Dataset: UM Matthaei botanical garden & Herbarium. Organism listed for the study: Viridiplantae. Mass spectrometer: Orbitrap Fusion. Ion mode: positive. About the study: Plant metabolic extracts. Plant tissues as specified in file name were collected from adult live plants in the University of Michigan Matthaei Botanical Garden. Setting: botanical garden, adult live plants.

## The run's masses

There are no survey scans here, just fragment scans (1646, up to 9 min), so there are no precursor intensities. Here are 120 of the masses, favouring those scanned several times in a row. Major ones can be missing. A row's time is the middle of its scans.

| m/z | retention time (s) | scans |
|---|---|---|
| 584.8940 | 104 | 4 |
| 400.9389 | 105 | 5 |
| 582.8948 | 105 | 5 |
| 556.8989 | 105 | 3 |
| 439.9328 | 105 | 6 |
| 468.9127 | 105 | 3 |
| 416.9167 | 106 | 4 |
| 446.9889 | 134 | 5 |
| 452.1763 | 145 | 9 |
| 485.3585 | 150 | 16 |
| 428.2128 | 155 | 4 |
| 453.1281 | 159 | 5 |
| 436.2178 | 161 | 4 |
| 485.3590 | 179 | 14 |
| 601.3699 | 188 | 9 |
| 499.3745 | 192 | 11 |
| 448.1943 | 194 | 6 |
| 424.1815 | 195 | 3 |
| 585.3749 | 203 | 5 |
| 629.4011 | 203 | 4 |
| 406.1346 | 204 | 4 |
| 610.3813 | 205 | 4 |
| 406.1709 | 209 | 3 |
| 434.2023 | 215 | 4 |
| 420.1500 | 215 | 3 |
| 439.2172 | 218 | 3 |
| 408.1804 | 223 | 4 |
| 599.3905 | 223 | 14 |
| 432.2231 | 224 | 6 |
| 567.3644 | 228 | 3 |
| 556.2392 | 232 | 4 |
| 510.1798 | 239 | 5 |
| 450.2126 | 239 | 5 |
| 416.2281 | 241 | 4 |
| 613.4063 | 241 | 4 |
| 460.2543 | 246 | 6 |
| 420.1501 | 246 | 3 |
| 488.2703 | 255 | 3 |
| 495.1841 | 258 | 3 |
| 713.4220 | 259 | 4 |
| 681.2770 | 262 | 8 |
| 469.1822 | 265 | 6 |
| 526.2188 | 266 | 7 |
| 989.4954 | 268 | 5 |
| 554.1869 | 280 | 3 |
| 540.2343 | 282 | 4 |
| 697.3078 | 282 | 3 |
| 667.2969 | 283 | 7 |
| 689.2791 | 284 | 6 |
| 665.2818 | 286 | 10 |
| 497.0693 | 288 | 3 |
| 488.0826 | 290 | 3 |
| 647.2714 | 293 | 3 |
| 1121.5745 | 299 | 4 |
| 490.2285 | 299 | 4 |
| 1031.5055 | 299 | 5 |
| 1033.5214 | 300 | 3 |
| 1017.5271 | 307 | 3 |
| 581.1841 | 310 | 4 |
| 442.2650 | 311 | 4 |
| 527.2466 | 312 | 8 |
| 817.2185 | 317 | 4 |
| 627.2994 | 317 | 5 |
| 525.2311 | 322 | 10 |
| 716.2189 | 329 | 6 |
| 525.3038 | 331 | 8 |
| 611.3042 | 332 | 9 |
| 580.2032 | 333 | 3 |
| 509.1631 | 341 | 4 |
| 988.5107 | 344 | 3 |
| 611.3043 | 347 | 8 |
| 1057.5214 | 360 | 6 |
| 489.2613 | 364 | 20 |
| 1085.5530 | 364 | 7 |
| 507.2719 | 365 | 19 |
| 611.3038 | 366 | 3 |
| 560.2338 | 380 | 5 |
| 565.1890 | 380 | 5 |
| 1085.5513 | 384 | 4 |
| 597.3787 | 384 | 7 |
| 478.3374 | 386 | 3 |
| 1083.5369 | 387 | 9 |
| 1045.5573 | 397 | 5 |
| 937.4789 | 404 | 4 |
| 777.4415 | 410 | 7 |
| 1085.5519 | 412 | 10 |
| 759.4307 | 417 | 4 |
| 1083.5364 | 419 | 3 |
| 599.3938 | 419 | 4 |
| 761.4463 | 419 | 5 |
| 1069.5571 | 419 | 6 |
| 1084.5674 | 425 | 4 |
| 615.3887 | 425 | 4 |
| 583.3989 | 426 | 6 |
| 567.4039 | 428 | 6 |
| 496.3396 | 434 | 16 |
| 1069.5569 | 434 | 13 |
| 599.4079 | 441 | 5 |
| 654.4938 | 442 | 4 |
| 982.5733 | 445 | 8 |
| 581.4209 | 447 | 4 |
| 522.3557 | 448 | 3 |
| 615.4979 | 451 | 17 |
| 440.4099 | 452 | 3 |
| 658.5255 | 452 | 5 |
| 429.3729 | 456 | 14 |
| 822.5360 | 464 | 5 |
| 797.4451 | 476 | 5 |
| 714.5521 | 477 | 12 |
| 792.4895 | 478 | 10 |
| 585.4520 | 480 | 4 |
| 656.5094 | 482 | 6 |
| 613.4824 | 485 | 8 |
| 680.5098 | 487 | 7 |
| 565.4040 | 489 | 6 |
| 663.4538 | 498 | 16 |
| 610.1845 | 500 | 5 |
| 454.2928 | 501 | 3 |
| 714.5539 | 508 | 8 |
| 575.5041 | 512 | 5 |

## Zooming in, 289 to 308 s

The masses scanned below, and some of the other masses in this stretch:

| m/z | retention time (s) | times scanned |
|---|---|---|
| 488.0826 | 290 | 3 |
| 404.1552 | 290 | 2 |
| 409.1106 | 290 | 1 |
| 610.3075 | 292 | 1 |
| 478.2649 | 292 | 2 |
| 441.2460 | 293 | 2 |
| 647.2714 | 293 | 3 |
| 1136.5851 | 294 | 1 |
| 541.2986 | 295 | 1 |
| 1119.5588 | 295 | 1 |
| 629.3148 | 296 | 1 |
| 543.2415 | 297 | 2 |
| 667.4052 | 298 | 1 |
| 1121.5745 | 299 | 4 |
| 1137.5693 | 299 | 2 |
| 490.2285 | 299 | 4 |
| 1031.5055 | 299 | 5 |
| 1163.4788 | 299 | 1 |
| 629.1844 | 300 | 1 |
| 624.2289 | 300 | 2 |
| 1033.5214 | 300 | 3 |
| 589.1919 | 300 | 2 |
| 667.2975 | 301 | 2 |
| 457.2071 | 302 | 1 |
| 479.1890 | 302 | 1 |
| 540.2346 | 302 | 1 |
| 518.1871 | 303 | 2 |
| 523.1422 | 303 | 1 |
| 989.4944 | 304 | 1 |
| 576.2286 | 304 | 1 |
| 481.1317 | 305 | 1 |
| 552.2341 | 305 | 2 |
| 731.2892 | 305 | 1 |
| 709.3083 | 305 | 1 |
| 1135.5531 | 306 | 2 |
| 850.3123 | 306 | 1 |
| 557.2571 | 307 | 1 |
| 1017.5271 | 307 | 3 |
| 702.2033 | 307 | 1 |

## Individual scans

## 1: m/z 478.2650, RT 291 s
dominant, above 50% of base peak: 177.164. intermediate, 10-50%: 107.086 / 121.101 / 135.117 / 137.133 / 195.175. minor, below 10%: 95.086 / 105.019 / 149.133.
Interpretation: Assigned product ions: 177.164 C13H21+, 137.133 C10H17+, 121.101 C9H13+. Likely formula C22H36O10 ([M+NH4]+, ion C22H40NO10+). Estimated probability 0.97.

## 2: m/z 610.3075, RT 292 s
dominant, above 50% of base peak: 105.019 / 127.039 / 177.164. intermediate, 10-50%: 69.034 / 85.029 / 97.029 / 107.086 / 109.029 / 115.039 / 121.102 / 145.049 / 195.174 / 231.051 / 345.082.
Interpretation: Fragments: 177.164 C13H21+, 127.039 C6H7O3+, 121.102 C9H13+, 105.019 C3H5O4+, 97.029 C5H5O2+, 85.029 C4H5O2+. Likely formula C27H44O14 ([M+NH4]+, ion C27H48NO14+). Estimated probability 0.98.

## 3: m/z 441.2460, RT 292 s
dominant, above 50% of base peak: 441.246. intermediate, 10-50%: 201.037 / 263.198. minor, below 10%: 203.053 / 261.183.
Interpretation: Likely formula C21H38O8 ([M+Na]+, ion C21H38NaO8+). Estimated probability 0.99.

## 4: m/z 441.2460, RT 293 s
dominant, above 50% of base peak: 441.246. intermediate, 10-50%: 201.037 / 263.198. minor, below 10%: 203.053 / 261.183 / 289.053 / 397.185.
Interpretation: Assigned product ions: 397.185 C18H30NaO8+, 263.198 C15H28NaO2+, 261.183 C15H26NaO2+, 203.053 C6H12NaO6+, 201.037 C6H10NaO6+. Likely formula C21H38O8 ([M+Na]+, ion C21H38NaO8+). Estimated probability 0.99.

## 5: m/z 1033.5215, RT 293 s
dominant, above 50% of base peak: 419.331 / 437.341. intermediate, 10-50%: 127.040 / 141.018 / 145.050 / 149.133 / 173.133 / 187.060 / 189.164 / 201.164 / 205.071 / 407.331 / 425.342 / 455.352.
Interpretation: Likely formula C50H80O22 ([M+H]+, ion C50H81O22+). Estimated probability 0.91.

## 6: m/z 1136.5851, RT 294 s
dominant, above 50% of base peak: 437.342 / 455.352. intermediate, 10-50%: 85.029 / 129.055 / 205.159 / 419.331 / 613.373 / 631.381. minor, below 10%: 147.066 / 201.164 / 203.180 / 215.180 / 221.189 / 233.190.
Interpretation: Assigned product ions: 455.352 C30H47O3+, 437.342 C30H45O2+, 419.331 C30H43O+. Likely formula C54H86O24 ([M+NH4]+, ion C54H90NO24+). Estimated probability 0.99.
Candidates for C54H86O24 [M+NH4]+, with the chance of each: CC1OC(OC2C(OC3C(OC4CCC5(C)C(CCC6(C)C5CC=C5C7CC(C)(COC8OC(CO)C(O)C(O)C8O)CC(=O)C7(C)CCC56C)C4(C)CO)OC(C(=O)O)C(O)C3O)OC(CO)C(O)C2O)C(O)C(O)C1O: 0.10; something else: 0.90

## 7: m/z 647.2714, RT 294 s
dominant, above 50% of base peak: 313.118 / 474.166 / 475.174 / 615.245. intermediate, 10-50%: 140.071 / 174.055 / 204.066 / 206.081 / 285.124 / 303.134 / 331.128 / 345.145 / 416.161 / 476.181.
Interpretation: Precursor loses CH4O to 615.245. Assigned product ions: 615.245 C33H35N4O8+, 474.166 C26H24N3O6+, 313.118 C17H17N2O4+, 303.134 C16H19N2O4+, 204.066 C11H10NO3+, 140.071 C7H10NO2+. Likely formula C34H38N4O9 ([M+H]+, ion C34H39N4O9+). Estimated probability 0.78.
Candidates for C34H38N4O9 [M+H]+, with the chance of each: COC(=O)C1C(=O)c2c([nH]c(Cc3[nH]c(C=O)c(C)c3CCO)c2C)C1c1[nH]c(C=C2NC(=O)C(CO)=C2C)c(C)c1CCC(=O)O (in silico): 0.15; something else: 0.85

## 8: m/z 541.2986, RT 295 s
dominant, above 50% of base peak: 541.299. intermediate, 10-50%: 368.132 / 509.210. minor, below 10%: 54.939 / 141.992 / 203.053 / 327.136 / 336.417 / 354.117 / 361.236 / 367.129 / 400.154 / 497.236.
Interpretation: Precursor loses C6H12O6 to 361.236. Ion formula probably C26H46NaO10+. A better scan would help confirm this.

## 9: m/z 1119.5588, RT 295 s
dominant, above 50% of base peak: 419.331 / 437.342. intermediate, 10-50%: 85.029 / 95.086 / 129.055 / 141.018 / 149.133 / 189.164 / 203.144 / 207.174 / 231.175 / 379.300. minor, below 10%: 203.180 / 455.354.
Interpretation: Appears at about the same time as scan 6, and together they fit one molecule, C54H86O24, as [M+NH4]+ there and [M+H]+ here. [M+H]+ of C54H86O24; a weak lead is Lablaboside B, CC1OC(OC2C(OC3C(OC4CCC5(C)C(CCC6(C)C5CC=C5C7CC(C)(C)CCC7(C(=O)OC7OC(CO)C(O)C(O)C7O)CCC56C)C4(C)CO)OC(C(=O)O)C(O)C3O)OC(CO)C(O)C2O)C(O)C(O)C1O or something close to it. Estimated probability 0.52. Likely class: Prenol lipids.

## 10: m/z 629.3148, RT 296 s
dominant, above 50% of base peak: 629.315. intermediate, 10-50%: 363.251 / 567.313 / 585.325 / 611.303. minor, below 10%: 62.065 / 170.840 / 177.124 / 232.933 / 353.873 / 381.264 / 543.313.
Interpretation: Precursor loses H2O to 611.303, CO2 to 585.325. Composition C31H49O13+; not identified further. A better scan would help confirm this.

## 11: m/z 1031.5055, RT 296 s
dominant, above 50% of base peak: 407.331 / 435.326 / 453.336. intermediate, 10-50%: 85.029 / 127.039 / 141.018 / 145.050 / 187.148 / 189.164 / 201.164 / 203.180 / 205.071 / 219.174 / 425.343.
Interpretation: Peaks explained: 453.336 C30H45O3+, 435.326 C30H43O2+, 407.331 C29H43O+. Composition C50H79O22+; not identified further. Estimated probability 0.99.

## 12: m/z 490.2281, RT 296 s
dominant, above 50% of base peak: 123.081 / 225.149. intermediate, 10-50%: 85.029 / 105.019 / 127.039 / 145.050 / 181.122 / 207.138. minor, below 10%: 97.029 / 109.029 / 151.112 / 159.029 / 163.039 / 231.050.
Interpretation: Likely formula C22H32O11 ([M+NH4]+, ion C22H36NO11+). Estimated probability 0.98.

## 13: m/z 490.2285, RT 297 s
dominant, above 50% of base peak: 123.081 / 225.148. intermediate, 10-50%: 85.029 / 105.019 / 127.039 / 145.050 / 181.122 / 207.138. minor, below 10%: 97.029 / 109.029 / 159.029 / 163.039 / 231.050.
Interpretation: Likely formula C22H32O11 ([M+NH4]+, ion C22H36NO11+). Estimated probability 0.98.

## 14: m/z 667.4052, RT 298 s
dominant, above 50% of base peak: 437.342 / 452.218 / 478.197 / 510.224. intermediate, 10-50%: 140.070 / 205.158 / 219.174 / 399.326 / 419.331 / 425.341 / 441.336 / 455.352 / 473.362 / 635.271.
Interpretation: Ion formula probably C36H59O11+. Some main peaks are unassigned, so the spectrum may be mixed.

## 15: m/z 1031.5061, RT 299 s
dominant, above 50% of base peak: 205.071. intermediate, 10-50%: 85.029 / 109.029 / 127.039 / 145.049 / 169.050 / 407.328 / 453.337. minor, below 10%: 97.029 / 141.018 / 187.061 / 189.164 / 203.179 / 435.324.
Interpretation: Fragment formulas: 453.337 C30H45O3+, 205.071 C8H13O6+, 169.050 C8H9O4+, 127.039 C6H7O3+, 109.029 C6H5O2+, 85.029 C4H5O2+. Composition C50H79O22+; not identified further. Estimated probability 0.99.

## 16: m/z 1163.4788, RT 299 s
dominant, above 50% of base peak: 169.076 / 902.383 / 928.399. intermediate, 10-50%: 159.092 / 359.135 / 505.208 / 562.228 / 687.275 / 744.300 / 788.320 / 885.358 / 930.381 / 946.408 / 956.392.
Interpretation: Fragments with one fitting formula: 159.092 C10H11N2+.

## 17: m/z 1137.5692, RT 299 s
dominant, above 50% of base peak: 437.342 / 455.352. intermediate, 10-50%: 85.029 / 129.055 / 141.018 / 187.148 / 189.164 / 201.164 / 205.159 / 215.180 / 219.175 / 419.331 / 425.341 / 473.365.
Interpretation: [M+H]+ of C54H88O25; a weak lead is CC1OC(OC2C(O)C(CO)OC(OC3C(C(=O)O)OC(OC4CCC5(C)C(CCC6(C)C5CC=C5C7CC(C)(C)C(O)C(O)C7(CO)C(O)CC56C)C4(C)C)C(OC4OC(CO)C(O)C(O)C4O)C3O)C2O)C(O)C(O)C1O or something close to it. Estimated probability 0.51.

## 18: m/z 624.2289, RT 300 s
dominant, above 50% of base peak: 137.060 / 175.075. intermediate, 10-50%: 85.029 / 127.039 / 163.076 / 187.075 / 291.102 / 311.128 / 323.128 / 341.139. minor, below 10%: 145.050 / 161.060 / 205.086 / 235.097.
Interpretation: Likely formula C29H34O14 ([M+NH4]+, ion C29H38NO14+). Estimated probability 0.99. Likely class: Lignan glycosides.
Candidates for C29H34O14 [M+NH4]+, with the chance of each: COc1cc(C2OCC3C(c4ccc(OC5OC(COC(=O)CC(=O)O)C(O)C(O)C5O)c(OC)c4)OCC23)ccc1O (in silico): 0.15; something else: 0.85

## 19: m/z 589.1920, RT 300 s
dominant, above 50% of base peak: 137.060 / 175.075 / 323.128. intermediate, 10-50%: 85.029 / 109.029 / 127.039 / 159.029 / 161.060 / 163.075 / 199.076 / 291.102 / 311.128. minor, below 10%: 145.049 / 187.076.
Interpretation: Comes out with scan 18, and together they fit one molecule, C29H34O14, as [M+NH4]+ there and [M+H-H2O]+ here. So this ion is probably C29H33O13+.

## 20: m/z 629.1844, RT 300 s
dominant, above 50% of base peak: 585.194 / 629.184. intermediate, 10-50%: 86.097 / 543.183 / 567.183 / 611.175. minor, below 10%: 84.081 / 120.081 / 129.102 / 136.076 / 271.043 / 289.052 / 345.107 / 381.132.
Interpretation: Comes out with scan 18, and the two masses fit one molecule, C29H34O14, as [M+NH4]+ there and [M+Na]+ here. Going by this scan only: Formula only (level 4): C24H29FN6O13, [M+H]+.

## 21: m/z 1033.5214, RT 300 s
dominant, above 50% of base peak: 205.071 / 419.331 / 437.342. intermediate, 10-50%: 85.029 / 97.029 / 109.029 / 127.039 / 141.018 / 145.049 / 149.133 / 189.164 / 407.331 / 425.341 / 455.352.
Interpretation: Peaks explained: 437.342 C30H45O2+, 205.071 C8H13O6+. Likely formula C50H80O22 ([M+H]+, ion C50H81O22+). Estimated probability 0.92.

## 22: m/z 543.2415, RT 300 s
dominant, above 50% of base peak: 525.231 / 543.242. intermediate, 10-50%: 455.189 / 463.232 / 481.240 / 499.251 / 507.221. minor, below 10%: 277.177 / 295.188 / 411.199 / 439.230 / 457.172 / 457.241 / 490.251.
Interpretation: Precursor loses H2O to 525.231, 2 H2O to 507.221, CO2 to 499.251, C5H8O4 to 411.199. Assigned ions: 525.231 C24H38NaO11+, 481.240 C23H38NaO9+. Likely formula C24H40O12 ([M+Na]+, ion C24H40NaO12+). Estimated probability 0.89.

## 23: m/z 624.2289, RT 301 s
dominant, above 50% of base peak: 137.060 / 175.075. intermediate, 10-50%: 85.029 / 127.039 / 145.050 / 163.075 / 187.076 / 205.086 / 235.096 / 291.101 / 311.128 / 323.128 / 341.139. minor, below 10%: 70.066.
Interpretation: Assigned ions: 323.128 C20H19O4+, 175.075 C11H11O2+, 137.060 C8H9O2+, 127.039 C6H7O3+. Likely formula C29H34O14 ([M+NH4]+, ion C29H38NO14+). Estimated probability 1.00.
Candidates for C29H34O14 [M+NH4]+, with the chance of each: COc1cc(C2OCC3C(c4ccc(OC5OC(COC(=O)CC(=O)O)C(O)C(O)C5O)c(OC)c4)OCC23)ccc1O (in silico): 0.15; something else: 0.85

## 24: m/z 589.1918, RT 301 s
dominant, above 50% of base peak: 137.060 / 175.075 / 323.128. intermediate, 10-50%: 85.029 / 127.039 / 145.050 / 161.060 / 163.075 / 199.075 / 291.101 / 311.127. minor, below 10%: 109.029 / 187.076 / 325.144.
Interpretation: Appears at about the same time as scan 18, and the two masses fit one molecule, C29H34O14, as [M+NH4]+ there and [M+H-H2O]+ here. That would make the ion C29H33O13+.

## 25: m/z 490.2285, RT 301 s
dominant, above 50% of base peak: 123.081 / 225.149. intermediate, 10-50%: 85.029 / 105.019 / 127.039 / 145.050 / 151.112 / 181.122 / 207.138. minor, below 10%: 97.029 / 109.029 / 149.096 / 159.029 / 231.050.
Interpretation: Likely formula C22H32O11 ([M+NH4]+, ion C22H36NO11+). Estimated probability 0.98.

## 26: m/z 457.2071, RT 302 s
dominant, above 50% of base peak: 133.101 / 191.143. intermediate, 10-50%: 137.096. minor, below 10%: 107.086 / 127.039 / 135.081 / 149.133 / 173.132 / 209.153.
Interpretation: Composition C22H33O10+; not identified further. Estimated probability 1.00.

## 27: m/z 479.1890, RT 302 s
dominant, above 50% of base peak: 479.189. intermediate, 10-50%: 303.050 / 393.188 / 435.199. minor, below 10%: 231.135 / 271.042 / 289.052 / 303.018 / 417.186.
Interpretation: Assigned ions: 435.199 C21H32NaO8+, 393.188 C19H30NaO7+, 231.135 C13H20NaO2+. Likely formula C22H32O10 ([M+Na]+, ion C22H32NaO10+). Estimated probability 0.93.
Candidates for C22H32O10 [M+Na]+, with the chance of each: CC1=CC(=O)CC(C)(C)C1C=CC(C)OC1OC(COC(=O)CC(=O)O)C(O)C(O)C1O (in silico): 0.16; something else: 0.84

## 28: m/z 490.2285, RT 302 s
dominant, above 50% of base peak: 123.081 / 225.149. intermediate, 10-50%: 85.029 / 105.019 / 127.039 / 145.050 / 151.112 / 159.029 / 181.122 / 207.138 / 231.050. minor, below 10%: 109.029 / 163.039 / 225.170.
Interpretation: Likely formula C22H32O11 ([M+NH4]+, ion C22H36NO11+). Estimated probability 0.98.

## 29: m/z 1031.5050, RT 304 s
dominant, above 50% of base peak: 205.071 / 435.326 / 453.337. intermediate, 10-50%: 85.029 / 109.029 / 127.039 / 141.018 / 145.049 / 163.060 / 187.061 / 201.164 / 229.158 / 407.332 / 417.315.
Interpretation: Likely formula C50H78O22 ([M+H]+, ion C50H79O22+). Estimated probability 0.87.

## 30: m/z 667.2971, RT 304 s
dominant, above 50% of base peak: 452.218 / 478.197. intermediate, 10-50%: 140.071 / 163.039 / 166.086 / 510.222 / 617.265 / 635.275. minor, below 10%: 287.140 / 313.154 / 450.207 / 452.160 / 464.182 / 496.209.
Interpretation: Assigned ions: 478.197 C26H28N3O6+, 452.218 C25H30N3O5+. Likely formula C34H42N4O10 ([M+H]+, ion C34H43N4O10+). Estimated probability 0.97.
Candidates for C34H42N4O10 [M+H]+, with the chance of each: COC(=O)C1C(=O)C2=C(C)C(CC3NC(=O)C(C)=C3CCO)=NC2C1c1[nH]c(CC2NC(=O)C(C(O)CO)=C2C)c(C)c1CCC(=O)O: 0.27; something else: 0.73

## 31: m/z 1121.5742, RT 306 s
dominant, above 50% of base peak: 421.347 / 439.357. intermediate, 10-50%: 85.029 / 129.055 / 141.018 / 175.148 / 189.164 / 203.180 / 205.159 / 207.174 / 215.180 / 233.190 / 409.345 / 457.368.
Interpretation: [M+H]+ of C54H88O24; a weak lead is CC1OC(OC2C(OC3C(OC4CCC5(C)C(CCC6(C)C5CC=C5C7CC(C)(C)C(O)C(OC8OC(CO)C(O)C(O)C8O)C7(C)CCC56C)C4(C)CO)OC(C(=O)O)C(O)C3O)OC(CO)C(O)C2O)C(O)C(O)C1O or something close to it. Estimated probability 0.52. Likely class: Prenol lipids.

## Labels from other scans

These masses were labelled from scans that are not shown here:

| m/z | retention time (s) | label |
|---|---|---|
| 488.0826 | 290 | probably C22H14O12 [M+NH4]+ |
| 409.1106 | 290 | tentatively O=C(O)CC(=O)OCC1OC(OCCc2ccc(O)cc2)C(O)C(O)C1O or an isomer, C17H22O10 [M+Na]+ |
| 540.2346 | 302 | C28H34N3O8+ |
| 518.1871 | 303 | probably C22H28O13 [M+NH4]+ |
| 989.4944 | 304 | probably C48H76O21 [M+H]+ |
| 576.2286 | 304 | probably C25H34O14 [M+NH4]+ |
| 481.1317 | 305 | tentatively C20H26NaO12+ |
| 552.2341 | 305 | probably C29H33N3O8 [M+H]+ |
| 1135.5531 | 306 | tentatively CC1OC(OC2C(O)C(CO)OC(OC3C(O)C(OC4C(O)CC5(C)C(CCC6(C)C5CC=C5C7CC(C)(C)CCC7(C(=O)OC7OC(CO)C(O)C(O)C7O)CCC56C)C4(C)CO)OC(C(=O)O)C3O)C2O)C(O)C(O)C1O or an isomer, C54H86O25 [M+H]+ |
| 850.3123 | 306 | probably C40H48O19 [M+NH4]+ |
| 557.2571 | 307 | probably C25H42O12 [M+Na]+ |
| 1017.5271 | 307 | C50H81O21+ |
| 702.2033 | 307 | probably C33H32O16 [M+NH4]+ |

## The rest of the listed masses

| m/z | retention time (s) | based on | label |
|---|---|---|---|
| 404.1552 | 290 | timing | probably [M+NH4]+ of the molecule that gives 409.1106 (C17H22O10) |
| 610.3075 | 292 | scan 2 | probably C27H44O14 [M+NH4]+ |
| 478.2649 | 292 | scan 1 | probably C22H36O10 [M+NH4]+ |
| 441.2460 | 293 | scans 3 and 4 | probably C21H38O8 [M+Na]+ |
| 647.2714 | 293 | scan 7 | probably C34H38N4O9 [M+H]+ |
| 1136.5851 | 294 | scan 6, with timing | probably [M+NH4]+ of the molecule that gives 1119.5588 (tentatively Lablaboside B or an isomer) |
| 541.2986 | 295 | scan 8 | tentatively C26H46NaO10+ |
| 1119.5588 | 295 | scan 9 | tentatively Lablaboside B or an isomer, C54H86O24 [M+H]+ |
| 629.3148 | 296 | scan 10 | probably C31H49O13+ |
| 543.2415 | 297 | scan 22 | probably C24H40O12 [M+Na]+ |
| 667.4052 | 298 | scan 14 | tentatively C36H59O11+ (the spectrum may be mixed) |
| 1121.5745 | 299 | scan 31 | tentatively CC1OC(OC2C(OC3C(OC4CCC5(C)C(CCC6(C)C5CC=C5C7CC(C)(C)C(O)C(OC8OC(CO)C(O)C(O)C8O)C7(C)CCC56C)C4(C)CO)OC(C(=O)O)C(O)C3O)OC(CO)C(O)C2O)C(O)C(O)C1O or an isomer, C54H88O24 [M+H]+ |
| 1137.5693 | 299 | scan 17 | tentatively CC1OC(OC2C(O)C(CO)OC(OC3C(C(=O)O)OC(OC4CCC5(C)C(CCC6(C)C5CC=C5C7CC(C)(C)C(O)C(O)C7(CO)C(O)CC56C)C4(C)C)C(OC4OC(CO)C(O)C(O)C4O)C3O)C2O)C(O)C(O)C1O or an isomer, C54H88O25 [M+H]+ |
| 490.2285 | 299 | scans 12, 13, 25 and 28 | probably C22H32O11 [M+NH4]+ |
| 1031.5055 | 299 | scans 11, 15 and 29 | probably C50H78O22 [M+H]+ |
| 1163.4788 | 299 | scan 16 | not assigned |
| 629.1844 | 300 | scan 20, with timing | probably C24H29FN6O13 [M+H]+, though it may just be [M+Na]+ of the molecule that gives 624.2289 (C29H34O14) |
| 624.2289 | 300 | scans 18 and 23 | probably C29H34O14 [M+NH4]+ |
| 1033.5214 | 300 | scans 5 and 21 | probably C50H80O22 [M+H]+ |
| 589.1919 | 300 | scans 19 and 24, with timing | probably [M+H-H2O]+ of the molecule that gives 624.2289 (C29H34O14) |
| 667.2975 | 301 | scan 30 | probably C34H42N4O10 [M+H]+ |
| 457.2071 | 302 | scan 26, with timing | probably [M+H]+ of the molecule that gives 479.1890 (C22H32O10) |
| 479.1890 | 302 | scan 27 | probably C22H32O10 [M+Na]+ |
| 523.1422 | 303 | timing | probably [M+Na]+ of the molecule that gives 518.1871 (C22H28O13) |
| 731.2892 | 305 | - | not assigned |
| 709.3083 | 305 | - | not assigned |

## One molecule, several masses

- At 290 s, 2 masses probably come from one molecule, tentatively O=C(O)CC(=O)OCC1OC(OCCc2ccc(O)cc2)C(O)C(O)C1O or an isomer (C17H22O10): 409.1106 [M+Na]+ and 404.1552 [M+NH4]+.
- At 295 s, 2 masses probably come from one molecule, tentatively Lablaboside B or an isomer (C54H86O24): 1119.5588 [M+H]+ and 1136.5851 [M+NH4]+.
- At 300 s, 2 masses probably come from one molecule, C29H34O14: 624.2289 [M+NH4]+ and 589.1919 [M+H-H2O]+.
- At 302 s, 2 masses probably come from one molecule, C22H32O10: 479.1890 [M+Na]+ and 457.2071 [M+H]+.
- At 303 s, 2 masses probably come from one molecule, C22H28O13: 518.1871 [M+NH4]+ and 523.1422 [M+Na]+.